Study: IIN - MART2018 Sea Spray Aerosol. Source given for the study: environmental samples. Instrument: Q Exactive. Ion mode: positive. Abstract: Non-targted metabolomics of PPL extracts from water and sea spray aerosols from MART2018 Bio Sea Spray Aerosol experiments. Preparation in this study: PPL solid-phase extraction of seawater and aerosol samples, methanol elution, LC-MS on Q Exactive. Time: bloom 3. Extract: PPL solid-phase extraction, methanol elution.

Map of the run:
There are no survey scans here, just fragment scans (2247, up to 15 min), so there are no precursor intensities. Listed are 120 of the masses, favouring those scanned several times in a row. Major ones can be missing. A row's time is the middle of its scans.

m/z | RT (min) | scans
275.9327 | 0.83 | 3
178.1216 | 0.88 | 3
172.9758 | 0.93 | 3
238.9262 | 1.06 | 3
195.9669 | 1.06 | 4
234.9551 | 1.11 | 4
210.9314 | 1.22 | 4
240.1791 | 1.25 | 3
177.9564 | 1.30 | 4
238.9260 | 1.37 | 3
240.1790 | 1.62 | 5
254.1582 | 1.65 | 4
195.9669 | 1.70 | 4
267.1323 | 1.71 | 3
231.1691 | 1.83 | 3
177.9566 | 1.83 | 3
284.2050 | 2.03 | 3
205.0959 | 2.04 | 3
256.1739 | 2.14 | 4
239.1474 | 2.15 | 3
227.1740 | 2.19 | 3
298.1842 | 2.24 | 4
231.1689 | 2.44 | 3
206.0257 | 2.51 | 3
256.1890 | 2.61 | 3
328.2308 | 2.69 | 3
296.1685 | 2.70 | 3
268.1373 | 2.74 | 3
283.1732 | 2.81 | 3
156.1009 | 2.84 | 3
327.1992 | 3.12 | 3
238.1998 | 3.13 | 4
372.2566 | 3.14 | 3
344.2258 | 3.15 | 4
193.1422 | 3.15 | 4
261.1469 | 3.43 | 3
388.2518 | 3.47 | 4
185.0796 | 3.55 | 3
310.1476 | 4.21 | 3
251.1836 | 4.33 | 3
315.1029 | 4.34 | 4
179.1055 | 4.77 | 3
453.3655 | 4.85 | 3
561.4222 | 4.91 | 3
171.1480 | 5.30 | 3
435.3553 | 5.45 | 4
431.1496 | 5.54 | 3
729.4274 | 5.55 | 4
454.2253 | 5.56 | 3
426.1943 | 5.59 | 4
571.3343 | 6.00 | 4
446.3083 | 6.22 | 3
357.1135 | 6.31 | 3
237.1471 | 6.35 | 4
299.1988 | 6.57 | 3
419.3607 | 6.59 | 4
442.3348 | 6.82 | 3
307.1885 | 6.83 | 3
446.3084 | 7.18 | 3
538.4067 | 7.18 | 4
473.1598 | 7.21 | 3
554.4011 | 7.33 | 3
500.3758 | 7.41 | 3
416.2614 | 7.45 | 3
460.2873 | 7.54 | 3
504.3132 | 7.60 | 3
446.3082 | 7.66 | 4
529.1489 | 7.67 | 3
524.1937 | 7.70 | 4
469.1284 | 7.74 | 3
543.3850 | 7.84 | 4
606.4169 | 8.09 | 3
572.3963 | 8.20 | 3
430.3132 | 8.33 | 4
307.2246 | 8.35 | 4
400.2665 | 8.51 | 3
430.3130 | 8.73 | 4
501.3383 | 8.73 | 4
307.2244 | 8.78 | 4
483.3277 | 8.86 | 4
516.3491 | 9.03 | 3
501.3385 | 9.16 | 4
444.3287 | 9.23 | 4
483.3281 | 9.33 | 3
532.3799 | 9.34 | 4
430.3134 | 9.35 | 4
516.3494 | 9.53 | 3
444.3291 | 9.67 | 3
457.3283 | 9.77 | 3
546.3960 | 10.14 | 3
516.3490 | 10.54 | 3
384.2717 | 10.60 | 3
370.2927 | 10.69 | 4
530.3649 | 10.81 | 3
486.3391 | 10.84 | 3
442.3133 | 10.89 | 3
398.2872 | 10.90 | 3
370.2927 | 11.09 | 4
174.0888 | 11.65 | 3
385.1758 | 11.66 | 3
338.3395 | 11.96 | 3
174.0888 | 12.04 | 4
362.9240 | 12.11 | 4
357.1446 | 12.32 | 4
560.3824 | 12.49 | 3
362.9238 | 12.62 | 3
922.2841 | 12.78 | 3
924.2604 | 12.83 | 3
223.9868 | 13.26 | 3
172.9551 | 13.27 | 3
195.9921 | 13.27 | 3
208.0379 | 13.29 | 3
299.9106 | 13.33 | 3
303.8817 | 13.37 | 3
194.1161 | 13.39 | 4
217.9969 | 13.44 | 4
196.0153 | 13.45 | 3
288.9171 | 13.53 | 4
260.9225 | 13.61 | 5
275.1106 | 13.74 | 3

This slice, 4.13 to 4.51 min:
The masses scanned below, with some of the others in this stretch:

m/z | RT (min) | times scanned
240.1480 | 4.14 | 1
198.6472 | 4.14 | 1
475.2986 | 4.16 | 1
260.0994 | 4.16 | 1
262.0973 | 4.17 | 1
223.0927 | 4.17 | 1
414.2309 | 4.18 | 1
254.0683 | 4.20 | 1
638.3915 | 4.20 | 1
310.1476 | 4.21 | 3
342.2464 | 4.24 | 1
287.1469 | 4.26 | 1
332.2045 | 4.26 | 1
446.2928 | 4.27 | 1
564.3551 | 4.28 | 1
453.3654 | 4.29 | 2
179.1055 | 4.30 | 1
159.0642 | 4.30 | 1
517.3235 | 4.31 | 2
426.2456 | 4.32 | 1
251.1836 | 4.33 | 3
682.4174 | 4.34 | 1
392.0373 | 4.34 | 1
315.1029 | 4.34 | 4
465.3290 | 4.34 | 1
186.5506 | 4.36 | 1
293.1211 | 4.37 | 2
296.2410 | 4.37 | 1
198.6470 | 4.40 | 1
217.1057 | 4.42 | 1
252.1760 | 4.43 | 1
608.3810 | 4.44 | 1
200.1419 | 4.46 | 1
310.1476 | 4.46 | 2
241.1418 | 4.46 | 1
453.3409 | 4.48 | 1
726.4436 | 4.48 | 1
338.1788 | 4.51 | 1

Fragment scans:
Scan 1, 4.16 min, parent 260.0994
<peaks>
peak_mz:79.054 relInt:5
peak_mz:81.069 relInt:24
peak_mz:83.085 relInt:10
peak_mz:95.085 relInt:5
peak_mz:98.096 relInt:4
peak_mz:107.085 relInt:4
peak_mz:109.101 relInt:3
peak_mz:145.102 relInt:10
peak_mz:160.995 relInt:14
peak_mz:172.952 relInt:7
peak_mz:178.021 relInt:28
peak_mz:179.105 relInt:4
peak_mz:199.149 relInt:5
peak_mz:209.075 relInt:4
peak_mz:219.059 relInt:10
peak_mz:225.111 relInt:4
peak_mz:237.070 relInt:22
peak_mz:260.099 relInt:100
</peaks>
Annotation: Fragments with one fitting formula: 109.101 C8H13+, 107.085 C8H11+, 98.096 C6H12N+, 95.085 C7H11+, 83.085 C6H11+, 81.069 C6H9+, 79.054 C6H7+.

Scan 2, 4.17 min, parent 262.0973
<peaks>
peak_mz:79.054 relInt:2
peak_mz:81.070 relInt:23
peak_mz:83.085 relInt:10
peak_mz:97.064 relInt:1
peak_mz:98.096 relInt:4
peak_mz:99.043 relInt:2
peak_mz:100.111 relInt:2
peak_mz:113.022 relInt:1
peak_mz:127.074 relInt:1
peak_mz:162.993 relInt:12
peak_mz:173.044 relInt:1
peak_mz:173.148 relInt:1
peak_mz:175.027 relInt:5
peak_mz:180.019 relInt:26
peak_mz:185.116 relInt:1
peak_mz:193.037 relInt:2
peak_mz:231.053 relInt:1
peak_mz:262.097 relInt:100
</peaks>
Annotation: Ranked ion formulas (unconfirmed): C15H17ClNO+, score 0.56. Under C15H17ClNO+: fragments: 180.019 C9H7ClNO+, 162.993 C9H4ClO+, 98.096 C6H12N+, 97.064 C6H9O+, 83.085 C6H11+, 81.070 C6H9+, 79.054 C6H7+.

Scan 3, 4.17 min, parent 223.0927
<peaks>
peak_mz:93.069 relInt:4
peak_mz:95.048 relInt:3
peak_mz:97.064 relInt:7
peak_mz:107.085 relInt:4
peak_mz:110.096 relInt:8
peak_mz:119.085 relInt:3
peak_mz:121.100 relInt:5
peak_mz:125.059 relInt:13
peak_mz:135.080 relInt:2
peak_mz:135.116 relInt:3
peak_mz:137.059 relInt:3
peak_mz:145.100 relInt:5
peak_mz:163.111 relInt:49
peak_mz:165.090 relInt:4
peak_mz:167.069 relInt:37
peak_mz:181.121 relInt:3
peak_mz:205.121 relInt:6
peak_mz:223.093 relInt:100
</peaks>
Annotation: Ion C10H16NaO4+, likely [M+Na]+ of C10H16O4; structure open.

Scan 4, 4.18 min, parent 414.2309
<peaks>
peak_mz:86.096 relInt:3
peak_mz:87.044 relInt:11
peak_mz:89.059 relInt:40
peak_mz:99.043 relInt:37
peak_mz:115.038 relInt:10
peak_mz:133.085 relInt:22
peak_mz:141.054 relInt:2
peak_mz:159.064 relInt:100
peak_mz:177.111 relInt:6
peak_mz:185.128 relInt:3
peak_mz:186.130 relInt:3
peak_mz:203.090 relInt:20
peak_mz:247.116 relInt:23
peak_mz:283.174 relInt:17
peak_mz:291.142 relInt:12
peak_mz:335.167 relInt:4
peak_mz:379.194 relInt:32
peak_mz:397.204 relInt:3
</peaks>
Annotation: Ion C17H36NO10+, likely [M+NH4]+ of C17H32O10; structure open. (p = 1.00).
Fragment ions: 379.194 C17H31O9+ loss of H2O + NH3 | 283.174 C12H27O7+ loss of C5H9NO3 | 203.090 C9H15O5+ | 177.111 C8H17O4+ | 159.064 C7H11O4+ | 133.085 C6H13O3+ | 115.038 C5H7O3+ | 99.043 C5H7O2+ | 89.059 C4H9O2+ | 87.044 C4H7O2+
Structure candidates for C17H32O10 [M+NH4]+, most likely first: O=C(O)CCCC(=O)OCCOCCOCCOCCOCCOCCO (in silico): 16% | none of these: 84%

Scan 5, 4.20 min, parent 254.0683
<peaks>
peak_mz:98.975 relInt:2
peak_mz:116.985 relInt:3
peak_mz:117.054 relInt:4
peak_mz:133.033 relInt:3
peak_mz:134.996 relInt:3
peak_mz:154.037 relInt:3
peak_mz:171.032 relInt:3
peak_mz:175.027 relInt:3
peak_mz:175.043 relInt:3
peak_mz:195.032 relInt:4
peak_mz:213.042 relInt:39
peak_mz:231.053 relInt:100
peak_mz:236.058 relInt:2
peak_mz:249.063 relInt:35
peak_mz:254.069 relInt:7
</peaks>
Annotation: Reads as metal adduct ion. (p = 0.73)

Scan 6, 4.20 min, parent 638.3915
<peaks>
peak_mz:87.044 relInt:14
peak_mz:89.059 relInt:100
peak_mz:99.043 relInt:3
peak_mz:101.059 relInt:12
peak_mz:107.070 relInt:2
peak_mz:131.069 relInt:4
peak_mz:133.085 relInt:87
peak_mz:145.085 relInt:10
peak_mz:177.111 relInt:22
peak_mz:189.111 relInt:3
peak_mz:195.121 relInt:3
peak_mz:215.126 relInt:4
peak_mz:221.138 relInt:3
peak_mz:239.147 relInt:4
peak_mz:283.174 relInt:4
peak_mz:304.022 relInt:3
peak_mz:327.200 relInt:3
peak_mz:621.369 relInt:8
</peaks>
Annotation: Ion C27H60NO15+, likely [M+NH4]+ of C27H56O15; structure open. (p = 0.95).
Fragment ions: 239.147 C10H23O6+ | 177.111 C8H17O4+ | 145.085 C7H13O3+ | 133.085 C6H13O3+ | 131.069 C6H11O3+ | 101.059 C5H9O2+ | 89.059 C4H9O2+ | 87.044 C4H7O2+
Structure candidates for C27H56O15 [M+NH4]+, most likely first: OCCOCCOCCOCCOCCOCCOCCOCCOCCOCCOCCOCOCCOCCO: 11% | OCCOCCOCCOCCOCCOCCOCC(O)COCCOCCOCCOCCOCCOCCO (in silico): 10% | none of these: 79%

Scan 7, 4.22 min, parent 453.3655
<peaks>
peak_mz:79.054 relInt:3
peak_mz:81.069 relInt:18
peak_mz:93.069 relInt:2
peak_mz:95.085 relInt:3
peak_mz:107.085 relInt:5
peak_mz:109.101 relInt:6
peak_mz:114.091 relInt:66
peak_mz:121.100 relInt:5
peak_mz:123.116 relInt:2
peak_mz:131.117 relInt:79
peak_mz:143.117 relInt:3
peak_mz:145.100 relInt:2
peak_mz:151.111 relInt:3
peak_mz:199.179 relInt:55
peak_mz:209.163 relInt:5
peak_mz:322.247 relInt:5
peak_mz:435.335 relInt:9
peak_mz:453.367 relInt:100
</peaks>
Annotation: Ion C26H49N2O4+, likely [M+H]+ of C26H48N2O4; structure open. (p = 0.71).
Fragment ions: 453.367 C26H49N2O4+ precursor | 209.163 C12H21N2O+ | 199.179 C11H23N2O+ | 151.111 C10H15O+ | 143.117 C7H15N2O+ | 131.117 C6H15N2O+ | 121.100 C9H13+ | 114.091 C6H12NO+ | 109.101 C8H13+ | 107.085 C8H11+ | 81.069 C6H9+

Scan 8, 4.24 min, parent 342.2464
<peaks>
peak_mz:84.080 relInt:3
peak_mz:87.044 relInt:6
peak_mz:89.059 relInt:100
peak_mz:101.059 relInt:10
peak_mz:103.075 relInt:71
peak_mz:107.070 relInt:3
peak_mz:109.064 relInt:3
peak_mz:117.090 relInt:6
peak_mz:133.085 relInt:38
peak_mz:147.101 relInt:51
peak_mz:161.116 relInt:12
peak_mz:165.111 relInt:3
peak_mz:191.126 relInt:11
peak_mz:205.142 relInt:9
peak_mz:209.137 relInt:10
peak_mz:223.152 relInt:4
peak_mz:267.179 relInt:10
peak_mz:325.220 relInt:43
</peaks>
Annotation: Ion C15H36NO7+, likely [M+NH4]+ of C15H32O7; structure open. (p = 0.92). Class: Organooxygen compounds.
Fragment ions: 325.220 C15H33O7+ loss of NH3 | 267.179 C12H27O6+ loss of C3H9NO | 209.137 C9H21O5+ loss of C6H15NO2 | 161.116 C8H17O3+ | 147.101 C7H15O3+ | 133.085 C6H13O3+ | 117.090 C6H13O2+ | 103.075 C5H11O2+ | 101.059 C5H9O2+ | 89.059 C4H9O2+ | 87.044 C4H7O2+

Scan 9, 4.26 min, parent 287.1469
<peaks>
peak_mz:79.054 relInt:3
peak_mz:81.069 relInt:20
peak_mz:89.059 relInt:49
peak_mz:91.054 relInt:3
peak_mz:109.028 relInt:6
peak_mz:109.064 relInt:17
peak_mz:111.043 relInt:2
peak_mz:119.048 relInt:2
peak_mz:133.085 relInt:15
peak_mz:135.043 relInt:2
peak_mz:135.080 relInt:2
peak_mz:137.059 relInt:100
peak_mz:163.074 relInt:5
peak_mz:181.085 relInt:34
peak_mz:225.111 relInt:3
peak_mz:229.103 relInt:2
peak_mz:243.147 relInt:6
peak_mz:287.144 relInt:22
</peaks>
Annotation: Ion C14H23O6+, likely [M+H]+ of C14H22O6; structure open. (p = 0.99).
Fragment ions: 287.144 C14H23O6+ precursor | 181.085 C10H13O3+ loss of C4H10O3 | 137.059 C8H9O2+ loss of C6H14O4 | 133.085 C6H13O3+ loss of C8H10O3 | 109.064 C7H9O+ loss of C7H14O5 | 109.028 C6H5O2+ loss of C8H18O4 | 89.059 C4H9O2+ loss of C10H14O4 | 81.069 C6H9+

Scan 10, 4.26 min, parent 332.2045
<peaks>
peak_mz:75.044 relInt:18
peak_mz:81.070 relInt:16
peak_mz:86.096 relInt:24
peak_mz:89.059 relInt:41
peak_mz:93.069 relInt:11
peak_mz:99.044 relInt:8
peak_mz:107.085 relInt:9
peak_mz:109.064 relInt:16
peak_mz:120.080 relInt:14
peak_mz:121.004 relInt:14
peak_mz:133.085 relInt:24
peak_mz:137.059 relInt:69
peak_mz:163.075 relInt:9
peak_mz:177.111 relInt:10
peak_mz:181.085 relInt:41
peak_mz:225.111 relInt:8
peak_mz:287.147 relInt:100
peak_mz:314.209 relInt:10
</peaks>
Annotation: Best ion formula, uncertain: C16H30NO6+. (p = 0.84).
Fragment ions: 287.147 C14H23O6+ loss of C2H7N | 181.085 C10H13O3+ | 177.111 C8H17O4+ loss of C8H13NO2 | 163.075 C10H11O2+ | 137.059 C8H9O2+ | 133.085 C6H13O3+ loss of C10H17NO3 | 109.064 C7H9O+ | 107.085 C8H11+ | 99.044 C5H7O2+ | 93.069 C7H9+ | 89.059 C4H9O2+ | 81.070 C6H9+ | 75.044 C3H7O2+

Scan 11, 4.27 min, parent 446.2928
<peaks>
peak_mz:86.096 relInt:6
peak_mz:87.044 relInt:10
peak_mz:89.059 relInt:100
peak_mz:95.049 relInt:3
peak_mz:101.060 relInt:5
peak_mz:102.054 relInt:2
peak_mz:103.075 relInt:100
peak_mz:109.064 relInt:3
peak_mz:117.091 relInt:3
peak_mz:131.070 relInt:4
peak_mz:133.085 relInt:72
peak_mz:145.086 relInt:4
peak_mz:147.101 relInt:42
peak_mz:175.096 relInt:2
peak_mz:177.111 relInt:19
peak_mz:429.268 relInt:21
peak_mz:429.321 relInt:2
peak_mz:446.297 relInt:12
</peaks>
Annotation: Ion C19H44NO10+, likely [M+NH4]+ of C19H40O10; structure open. (p = 0.97).
Fragment ions: 446.297 C19H44NO10+ precursor | 429.268 C19H41O10+ loss of NH3 | 177.111 C8H17O4+ | 147.101 C7H15O3+ | 145.086 C7H13O3+ | 133.085 C6H13O3+ | 103.075 C5H11O2+ | 101.060 C5H9O2+ | 89.059 C4H9O2+ | 87.044 C4H7O2+
Structure candidates for C19H40O10 [M+NH4]+, most likely first: nonaethylene glycol monomethyl ether, COCCOCCOCCOCCOCCOCCOCCOCCOCCO: 50% | none of these: 50%

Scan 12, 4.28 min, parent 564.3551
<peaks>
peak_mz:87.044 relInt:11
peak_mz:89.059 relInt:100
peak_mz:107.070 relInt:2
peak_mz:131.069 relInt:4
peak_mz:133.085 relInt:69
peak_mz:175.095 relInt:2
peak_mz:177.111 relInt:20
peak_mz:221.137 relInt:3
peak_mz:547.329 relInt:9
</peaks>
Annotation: dodecaethylene glycol, C24H50O13, [M+NH4]+, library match (level 2). SMILES C(COCCOCCOCCOCCOCCOCCOCCOCCOCCO)OCCOCCO.
Fragment ions: 547.329 C24H51O13+ loss of NH3 | 221.137 C10H21O5+ (*CCOCCOCCOCCOCCO) | 177.111 C8H17O4+ (*CCOCCOCCOCCO) | 175.095 C8H15O4+ | 133.085 C6H13O3+ (*CCOCCOCCO) | 131.069 C6H11O3+ | 89.059 C4H9O2+ (*CCOCCO) | 87.044 C4H7O2+

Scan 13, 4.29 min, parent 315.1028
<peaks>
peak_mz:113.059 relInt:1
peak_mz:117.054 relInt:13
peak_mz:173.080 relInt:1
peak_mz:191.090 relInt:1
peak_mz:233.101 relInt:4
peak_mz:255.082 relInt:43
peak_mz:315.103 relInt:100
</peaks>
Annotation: Ion C12H20NaO8+, likely [M+Na]+ of C12H20O8; structure open. (p = 1.00).
Fragment ions: 315.103 C12H20NaO8+ precursor | 255.082 C10H16NaO6+ loss of C2H4O2 | 233.101 C10H17O6+ loss of C2H3NaO2 | 117.054 C5H9O3+ loss of C7H11NaO5
Structure candidates for C12H20O8 [M+Na]+, most likely first: [3-(2,3-diacetyloxypropoxy)-2-hydroxypropyl] acetate, CC(=O)OCC(O)COCC(COC(C)=O)OC(C)=O: 33% | CC(=O)OCC(COCC(CO)OC(C)=O)OC(C)=O: 16% | [2-(2,3-diacetyloxypropoxy)-3-hydroxypropyl] acetate, CC(=O)OCC(CO)OCC(COC(C)=O)OC(C)=O: 9% | [3-acetyloxy-2-(2-acetyloxy-1-methoxyethoxy)propyl] acetate, COC(COC(C)=O)OC(COC(C)=O)COC(C)=O: 3% | none of these: 39%

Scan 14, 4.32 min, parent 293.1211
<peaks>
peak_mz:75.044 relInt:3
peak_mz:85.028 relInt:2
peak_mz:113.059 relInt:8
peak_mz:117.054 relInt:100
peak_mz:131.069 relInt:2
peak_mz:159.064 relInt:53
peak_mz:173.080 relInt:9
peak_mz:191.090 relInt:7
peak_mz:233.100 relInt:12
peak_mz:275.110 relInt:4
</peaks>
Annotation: Appears at about the same time as scan 13, and the two masses fit one molecule, C12H20O8, as [M+Na]+ there and [M+H]+ here. So this ion is probably C12H21O8+.
Fragment ions: 233.100 C10H17O6+ loss of C2H4O2 | 191.090 C8H15O5+ loss of C4H6O3 | 173.080 C8H13O4+ loss of C4H8O4 | 159.064 C7H11O4+ loss of C5H10O4 | 117.054 C5H9O3+ loss of C7H12O5 | 113.059 C6H9O2+ loss of C6H12O6
Structure candidates for C12H20O8 [M+H]+, most likely first: [3-(2,3-diacetyloxypropoxy)-2-hydroxypropyl] acetate, CC(=O)OCC(O)COCC(COC(C)=O)OC(C)=O: 18% | CC(=O)OCC(COCC(CO)OC(C)=O)OC(C)=O: 15% | [2-(2,3-diacetyloxypropoxy)-3-hydroxypropyl] acetate, CC(=O)OCC(CO)OCC(COC(C)=O)OC(C)=O: 10% | none of these: 57%

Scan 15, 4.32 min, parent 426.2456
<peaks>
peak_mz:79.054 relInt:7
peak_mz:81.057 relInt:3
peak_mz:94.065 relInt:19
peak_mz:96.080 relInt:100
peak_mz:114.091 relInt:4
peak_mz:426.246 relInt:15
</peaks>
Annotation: Level 4: C22H36NO7+.
Fragment ions: 426.246 C22H36NO7+ precursor | 79.054 C6H7+

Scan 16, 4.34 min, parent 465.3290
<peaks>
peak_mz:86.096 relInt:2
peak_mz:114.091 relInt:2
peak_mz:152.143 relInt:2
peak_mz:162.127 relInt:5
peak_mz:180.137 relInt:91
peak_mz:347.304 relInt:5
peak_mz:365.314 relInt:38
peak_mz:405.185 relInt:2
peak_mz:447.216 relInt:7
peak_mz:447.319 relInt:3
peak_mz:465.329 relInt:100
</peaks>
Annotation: Level 4: C26H44N2O5 | [M+H]+.
Fragment ions: 465.329 C26H45N2O5+ precursor | 365.314 C22H41N2O2+ loss of C4H4O3 | 347.304 C22H39N2O+ loss of C4H6O4 | 180.137 C11H18NO+ | 162.127 C11H16N+

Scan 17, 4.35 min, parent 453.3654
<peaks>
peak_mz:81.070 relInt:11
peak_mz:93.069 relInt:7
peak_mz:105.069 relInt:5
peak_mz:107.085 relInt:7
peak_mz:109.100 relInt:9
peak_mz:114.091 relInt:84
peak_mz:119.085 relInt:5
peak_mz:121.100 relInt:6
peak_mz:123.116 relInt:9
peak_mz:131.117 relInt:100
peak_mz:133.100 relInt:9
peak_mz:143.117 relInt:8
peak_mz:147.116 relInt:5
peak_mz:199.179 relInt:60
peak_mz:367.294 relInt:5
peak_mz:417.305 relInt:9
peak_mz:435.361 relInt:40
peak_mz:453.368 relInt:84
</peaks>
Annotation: Ion C26H49N2O4+, likely [M+H]+ of C26H48N2O4; structure open. (p = 0.72).
Fragment ions: 453.368 C26H49N2O4+ precursor | 367.294 C21H39N2O3+ loss of C5H10O | 199.179 C11H23N2O+ | 147.116 C11H15+ | 143.117 C7H15N2O+ | 133.100 C10H13+ | 131.117 C6H15N2O+ | 123.116 C9H15+ | 121.100 C9H13+ | 119.085 C9H11+ | 114.091 C6H12NO+ | 109.100 C8H13+ | 107.085 C8H11+ | 105.069 C8H9+ | 93.069 C7H9+ | 81.070 C6H9+

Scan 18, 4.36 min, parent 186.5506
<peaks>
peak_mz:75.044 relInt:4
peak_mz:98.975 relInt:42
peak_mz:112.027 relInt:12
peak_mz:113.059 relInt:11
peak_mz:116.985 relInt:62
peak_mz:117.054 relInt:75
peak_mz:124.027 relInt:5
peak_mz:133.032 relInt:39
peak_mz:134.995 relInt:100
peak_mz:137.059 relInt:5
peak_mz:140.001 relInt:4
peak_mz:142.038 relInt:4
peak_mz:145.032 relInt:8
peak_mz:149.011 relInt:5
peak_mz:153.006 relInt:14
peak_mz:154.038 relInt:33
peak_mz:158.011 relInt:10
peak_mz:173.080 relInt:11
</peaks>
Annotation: Not annotated.

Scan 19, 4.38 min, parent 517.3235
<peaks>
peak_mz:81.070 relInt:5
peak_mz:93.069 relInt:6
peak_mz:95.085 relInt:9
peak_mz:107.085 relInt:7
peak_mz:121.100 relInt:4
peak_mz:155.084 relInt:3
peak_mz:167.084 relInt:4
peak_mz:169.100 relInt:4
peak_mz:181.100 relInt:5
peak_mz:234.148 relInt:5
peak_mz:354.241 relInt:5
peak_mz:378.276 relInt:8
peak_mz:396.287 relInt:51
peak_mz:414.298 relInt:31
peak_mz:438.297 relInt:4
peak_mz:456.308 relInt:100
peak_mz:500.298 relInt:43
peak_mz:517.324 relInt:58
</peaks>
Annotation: The ion is C29H45N2O6+. (p = 0.99).
Fragment ions: 517.324 C29H45N2O6+ precursor | 500.298 C29H42NO6+ loss of NH3 | 456.308 C28H42NO4+ loss of CH3NO2 | 438.297 C28H40NO3+ loss of CH5NO3 | 414.298 C26H40NO3+ loss of C3H5NO3 | 396.287 C26H38NO2+ loss of C3H7NO4 | 378.276 C26H36NO+ loss of C3H9NO5 | 354.241 C23H32NO2+ loss of C6H13NO4 | 234.148 C14H20NO2+ | 181.100 C14H13+ | 121.100 C9H13+ | 107.085 C8H11+ | 95.085 C7H11+ | 93.069 C7H9+ | 81.070 C6H9+

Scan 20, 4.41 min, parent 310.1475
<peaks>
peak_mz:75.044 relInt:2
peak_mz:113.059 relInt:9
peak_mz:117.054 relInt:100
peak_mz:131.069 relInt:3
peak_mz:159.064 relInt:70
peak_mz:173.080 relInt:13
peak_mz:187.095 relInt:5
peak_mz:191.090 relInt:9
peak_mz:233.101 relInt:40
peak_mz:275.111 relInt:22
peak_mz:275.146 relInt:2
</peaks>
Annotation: Ion C12H24NO8+, likely [M+NH4]+ of C12H20O8; structure open. (p = 0.99).
Fragment ions: 275.111 C12H19O7+ loss of H2O + NH3 | 233.101 C10H17O6+ loss of C2H7NO2 | 191.090 C8H15O5+ loss of C4H9NO3 | 187.095 C9H15O4+ loss of C3H9NO4 | 173.080 C8H13O4+ loss of C4H11NO4 | 159.064 C7H11O4+ loss of C5H13NO4 | 117.054 C5H9O3+ loss of C7H15NO5 | 113.059 C6H9O2+ loss of C6H15NO6
Structure candidates for C12H20O8 [M+NH4]+, most likely first: [3-(2,3-diacetyloxypropoxy)-2-hydroxypropyl] acetate, CC(=O)OCC(O)COCC(COC(C)=O)OC(C)=O: 23% | CC(=O)OCC(COCC(CO)OC(C)=O)OC(C)=O: 21% | none of these: 56%

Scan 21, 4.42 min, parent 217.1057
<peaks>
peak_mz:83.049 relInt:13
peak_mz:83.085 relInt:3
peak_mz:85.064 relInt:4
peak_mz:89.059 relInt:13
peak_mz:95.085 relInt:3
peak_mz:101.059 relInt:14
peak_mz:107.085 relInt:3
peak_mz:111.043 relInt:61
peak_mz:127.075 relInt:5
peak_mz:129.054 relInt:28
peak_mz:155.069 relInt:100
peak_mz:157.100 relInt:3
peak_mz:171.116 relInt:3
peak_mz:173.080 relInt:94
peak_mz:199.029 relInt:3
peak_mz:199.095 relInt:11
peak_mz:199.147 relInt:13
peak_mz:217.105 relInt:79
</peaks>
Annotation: The ion is C10H17O5+. (p = 0.99).
Fragment ions: 217.105 C10H17O5+ precursor | 199.095 C10H15O4+ loss of H2O | 173.080 C8H13O4+ loss of C2H4O | 155.069 C8H11O3+ loss of C2H6O2 | 129.054 C6H9O3+ loss of C4H8O2 | 127.075 C7H11O2+ loss of C3H6O3 | 111.043 C6H7O2+ loss of C4H10O3 | 101.059 C5H9O2+ loss of C5H8O3 | 89.059 C4H9O2+ loss of C6H8O3 | 83.049 C5H7O+ loss of C5H10O4

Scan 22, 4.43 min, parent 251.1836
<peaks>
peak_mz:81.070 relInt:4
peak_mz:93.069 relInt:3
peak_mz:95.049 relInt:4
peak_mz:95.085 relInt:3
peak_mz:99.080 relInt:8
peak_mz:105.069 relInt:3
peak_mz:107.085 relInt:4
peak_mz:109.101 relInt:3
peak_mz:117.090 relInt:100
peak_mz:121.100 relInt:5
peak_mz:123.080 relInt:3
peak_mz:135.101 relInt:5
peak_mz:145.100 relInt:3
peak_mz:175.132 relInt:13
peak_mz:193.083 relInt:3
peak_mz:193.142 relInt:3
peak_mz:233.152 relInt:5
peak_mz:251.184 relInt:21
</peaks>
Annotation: The ion is C12H27O5+. (p = 1.00).
Fragment ions: 251.184 C12H27O5+ precursor | 175.132 C9H19O3+ loss of C3H8O2 | 135.101 C6H15O3+ loss of C6H12O2 | 121.100 C9H13+ | 117.090 C6H13O2+ loss of C6H14O3 | 107.085 C8H11+ | 99.080 C6H11O+ | 95.049 C6H7O+

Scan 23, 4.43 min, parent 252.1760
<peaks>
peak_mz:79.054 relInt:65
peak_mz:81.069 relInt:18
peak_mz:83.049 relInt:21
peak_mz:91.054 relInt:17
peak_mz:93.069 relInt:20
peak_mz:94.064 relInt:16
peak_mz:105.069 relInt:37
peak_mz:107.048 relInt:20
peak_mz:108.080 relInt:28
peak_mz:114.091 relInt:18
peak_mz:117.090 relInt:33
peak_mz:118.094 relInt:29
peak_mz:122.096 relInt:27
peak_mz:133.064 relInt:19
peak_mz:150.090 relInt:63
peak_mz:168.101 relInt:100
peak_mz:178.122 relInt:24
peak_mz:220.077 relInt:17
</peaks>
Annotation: Fragments with one fitting formula: 122.096 C8H12N+, 108.080 C7H10N+, 105.069 C8H9+, 94.064 C6H8N+, 93.069 C7H9+, 91.054 C7H7+, 81.069 C6H9+, 79.054 C6H7+.

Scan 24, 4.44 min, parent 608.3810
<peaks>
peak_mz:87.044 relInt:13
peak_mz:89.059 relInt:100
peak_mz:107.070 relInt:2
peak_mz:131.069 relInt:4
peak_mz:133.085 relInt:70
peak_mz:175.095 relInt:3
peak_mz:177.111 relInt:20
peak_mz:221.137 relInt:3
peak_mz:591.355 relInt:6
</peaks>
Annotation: Tentative: HO-PEG13-OH (C26H54O14, [M+NH4]+), OCCOCCOCCOCCOCCOCCOCCOCCOCCOCCOCCOCCOCCO, or a close isomer.
Fragment ions: 591.355 C26H55O14+ loss of NH3 | 221.137 C10H21O5+ | 177.111 C8H17O4+ | 133.085 C6H13O3+ | 89.059 C4H9O2+ | 87.044 C4H7O2+

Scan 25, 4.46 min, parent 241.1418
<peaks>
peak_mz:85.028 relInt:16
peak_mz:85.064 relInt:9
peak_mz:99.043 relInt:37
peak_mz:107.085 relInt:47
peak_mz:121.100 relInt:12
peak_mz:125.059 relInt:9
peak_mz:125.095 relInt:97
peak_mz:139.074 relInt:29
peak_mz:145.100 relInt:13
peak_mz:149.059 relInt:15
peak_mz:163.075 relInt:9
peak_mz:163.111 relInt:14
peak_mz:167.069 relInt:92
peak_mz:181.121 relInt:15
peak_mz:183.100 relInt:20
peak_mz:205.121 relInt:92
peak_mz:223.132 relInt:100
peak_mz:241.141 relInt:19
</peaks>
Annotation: Ion C13H21O4+, likely [M+H]+ of C13H20O4; structure open. (p = 0.81).
Fragment ions: 241.141 C13H21O4+ precursor | 223.132 C13H19O3+ loss of H2O | 205.121 C13H17O2+ loss of 2 H2O | 183.100 C10H15O3+ loss of C3H6O | 181.121 C11H17O2+ loss of C2H4O2 | 167.069 C9H11O3+ loss of C4H10O | 163.111 C11H15O+ loss of C2H6O3 | 163.075 C10H11O2+ | 145.100 C11H13+ | 139.074 C8H11O2+ loss of C5H10O2 | 125.095 C8H13O+ loss of C5H8O3 | 125.059 C7H9O2+ loss of C6H12O2 | 121.100 C9H13+ loss of C4H8O4 | 107.085 C8H11+ loss of C5H10O4 | 99.043 C5H7O2+ loss of C8H14O2 | 85.064 C5H9O+ loss of C8H12O3 | 85.028 C4H5O2+ loss of C9H16O2

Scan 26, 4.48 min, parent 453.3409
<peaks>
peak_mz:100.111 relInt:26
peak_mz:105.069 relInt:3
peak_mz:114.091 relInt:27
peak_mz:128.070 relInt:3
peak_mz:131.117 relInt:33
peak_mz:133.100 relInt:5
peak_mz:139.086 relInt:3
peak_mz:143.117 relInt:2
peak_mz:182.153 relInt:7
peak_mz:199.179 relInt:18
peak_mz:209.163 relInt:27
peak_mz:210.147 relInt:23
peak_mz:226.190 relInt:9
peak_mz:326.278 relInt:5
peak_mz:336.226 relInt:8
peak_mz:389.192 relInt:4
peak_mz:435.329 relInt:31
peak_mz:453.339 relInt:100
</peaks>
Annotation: The ion is C24H45N4O4+. (p = 1.00).
Fragment ions: 453.339 C24H45N4O4+ precursor | 435.329 C24H43N4O3+ loss of H2O | 336.226 C18H30N3O3+ loss of C6H15NO | 326.278 C18H36N3O2+ loss of C6H9NO2 | 226.190 C12H24N3O+ | 210.147 C12H20NO2+ | 209.163 C12H21N2O+ | 199.179 C11H23N2O+ | 182.153 C11H20NO+ | 143.117 C7H15N2O+ | 139.086 C7H11N2O+ | 133.100 C10H13+ | 131.117 C6H15N2O+ | 128.070 C6H10NO2+ | 114.091 C6H12NO+ | 105.069 C8H9+ | 100.111 C6H14N+

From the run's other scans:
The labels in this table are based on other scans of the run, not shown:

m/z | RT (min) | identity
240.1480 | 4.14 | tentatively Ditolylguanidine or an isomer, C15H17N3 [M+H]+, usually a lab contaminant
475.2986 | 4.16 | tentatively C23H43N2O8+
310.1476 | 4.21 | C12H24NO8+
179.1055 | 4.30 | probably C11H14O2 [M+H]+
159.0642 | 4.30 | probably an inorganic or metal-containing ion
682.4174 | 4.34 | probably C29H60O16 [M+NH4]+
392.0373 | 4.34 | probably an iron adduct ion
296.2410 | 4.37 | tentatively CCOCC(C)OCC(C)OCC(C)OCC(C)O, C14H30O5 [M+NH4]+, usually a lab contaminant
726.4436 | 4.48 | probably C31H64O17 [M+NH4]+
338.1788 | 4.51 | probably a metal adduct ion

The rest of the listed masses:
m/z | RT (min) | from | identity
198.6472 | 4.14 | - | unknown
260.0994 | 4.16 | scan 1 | unknown
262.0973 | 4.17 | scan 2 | unknown
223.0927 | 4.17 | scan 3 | probably C10H16O4 [M+Na]+
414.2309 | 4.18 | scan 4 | probably C17H32O10 [M+NH4]+
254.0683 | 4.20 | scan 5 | probably a metal adduct ion
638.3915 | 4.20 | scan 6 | probably C27H56O15 [M+NH4]+
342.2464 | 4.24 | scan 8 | probably C15H32O7 [M+NH4]+
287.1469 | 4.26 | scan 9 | probably C14H22O6 [M+H]+
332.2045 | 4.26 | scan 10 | tentatively C16H30NO6+
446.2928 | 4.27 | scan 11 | probably C19H40O10 [M+NH4]+
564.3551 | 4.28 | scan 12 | putatively dodecaethylene glycol, C24H50O13 [M+NH4]+, usually a lab contaminant
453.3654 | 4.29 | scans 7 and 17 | probably C26H48N2O4 [M+H]+
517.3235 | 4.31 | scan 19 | C29H45N2O6+
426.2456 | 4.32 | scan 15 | C22H36NO7+
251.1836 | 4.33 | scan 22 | C12H27O5+
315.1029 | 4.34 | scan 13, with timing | probably [M+Na]+ of the molecule that gives 293.1211 (C12H20O8)
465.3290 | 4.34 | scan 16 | probably C26H44N2O5 [M+H]+
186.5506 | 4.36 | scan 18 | unknown
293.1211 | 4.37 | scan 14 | probably C12H20O8 [M+H]+
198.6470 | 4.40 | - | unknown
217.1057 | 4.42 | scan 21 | C10H17O5+
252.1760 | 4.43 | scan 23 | unknown
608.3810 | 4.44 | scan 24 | tentatively HO-PEG13-OH or an isomer, C26H54O14 [M+NH4]+, usually a lab contaminant
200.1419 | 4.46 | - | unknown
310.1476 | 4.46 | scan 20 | probably C12H20O8 [M+NH4]+
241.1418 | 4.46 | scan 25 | probably C13H20O4 [M+H]+
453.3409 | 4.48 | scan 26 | C24H45N4O4+

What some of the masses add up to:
- At 4.37 min, 2 masses probably come from one molecule, C12H20O8: 293.1211 [M+H]+ and 315.1029 [M+Na]+.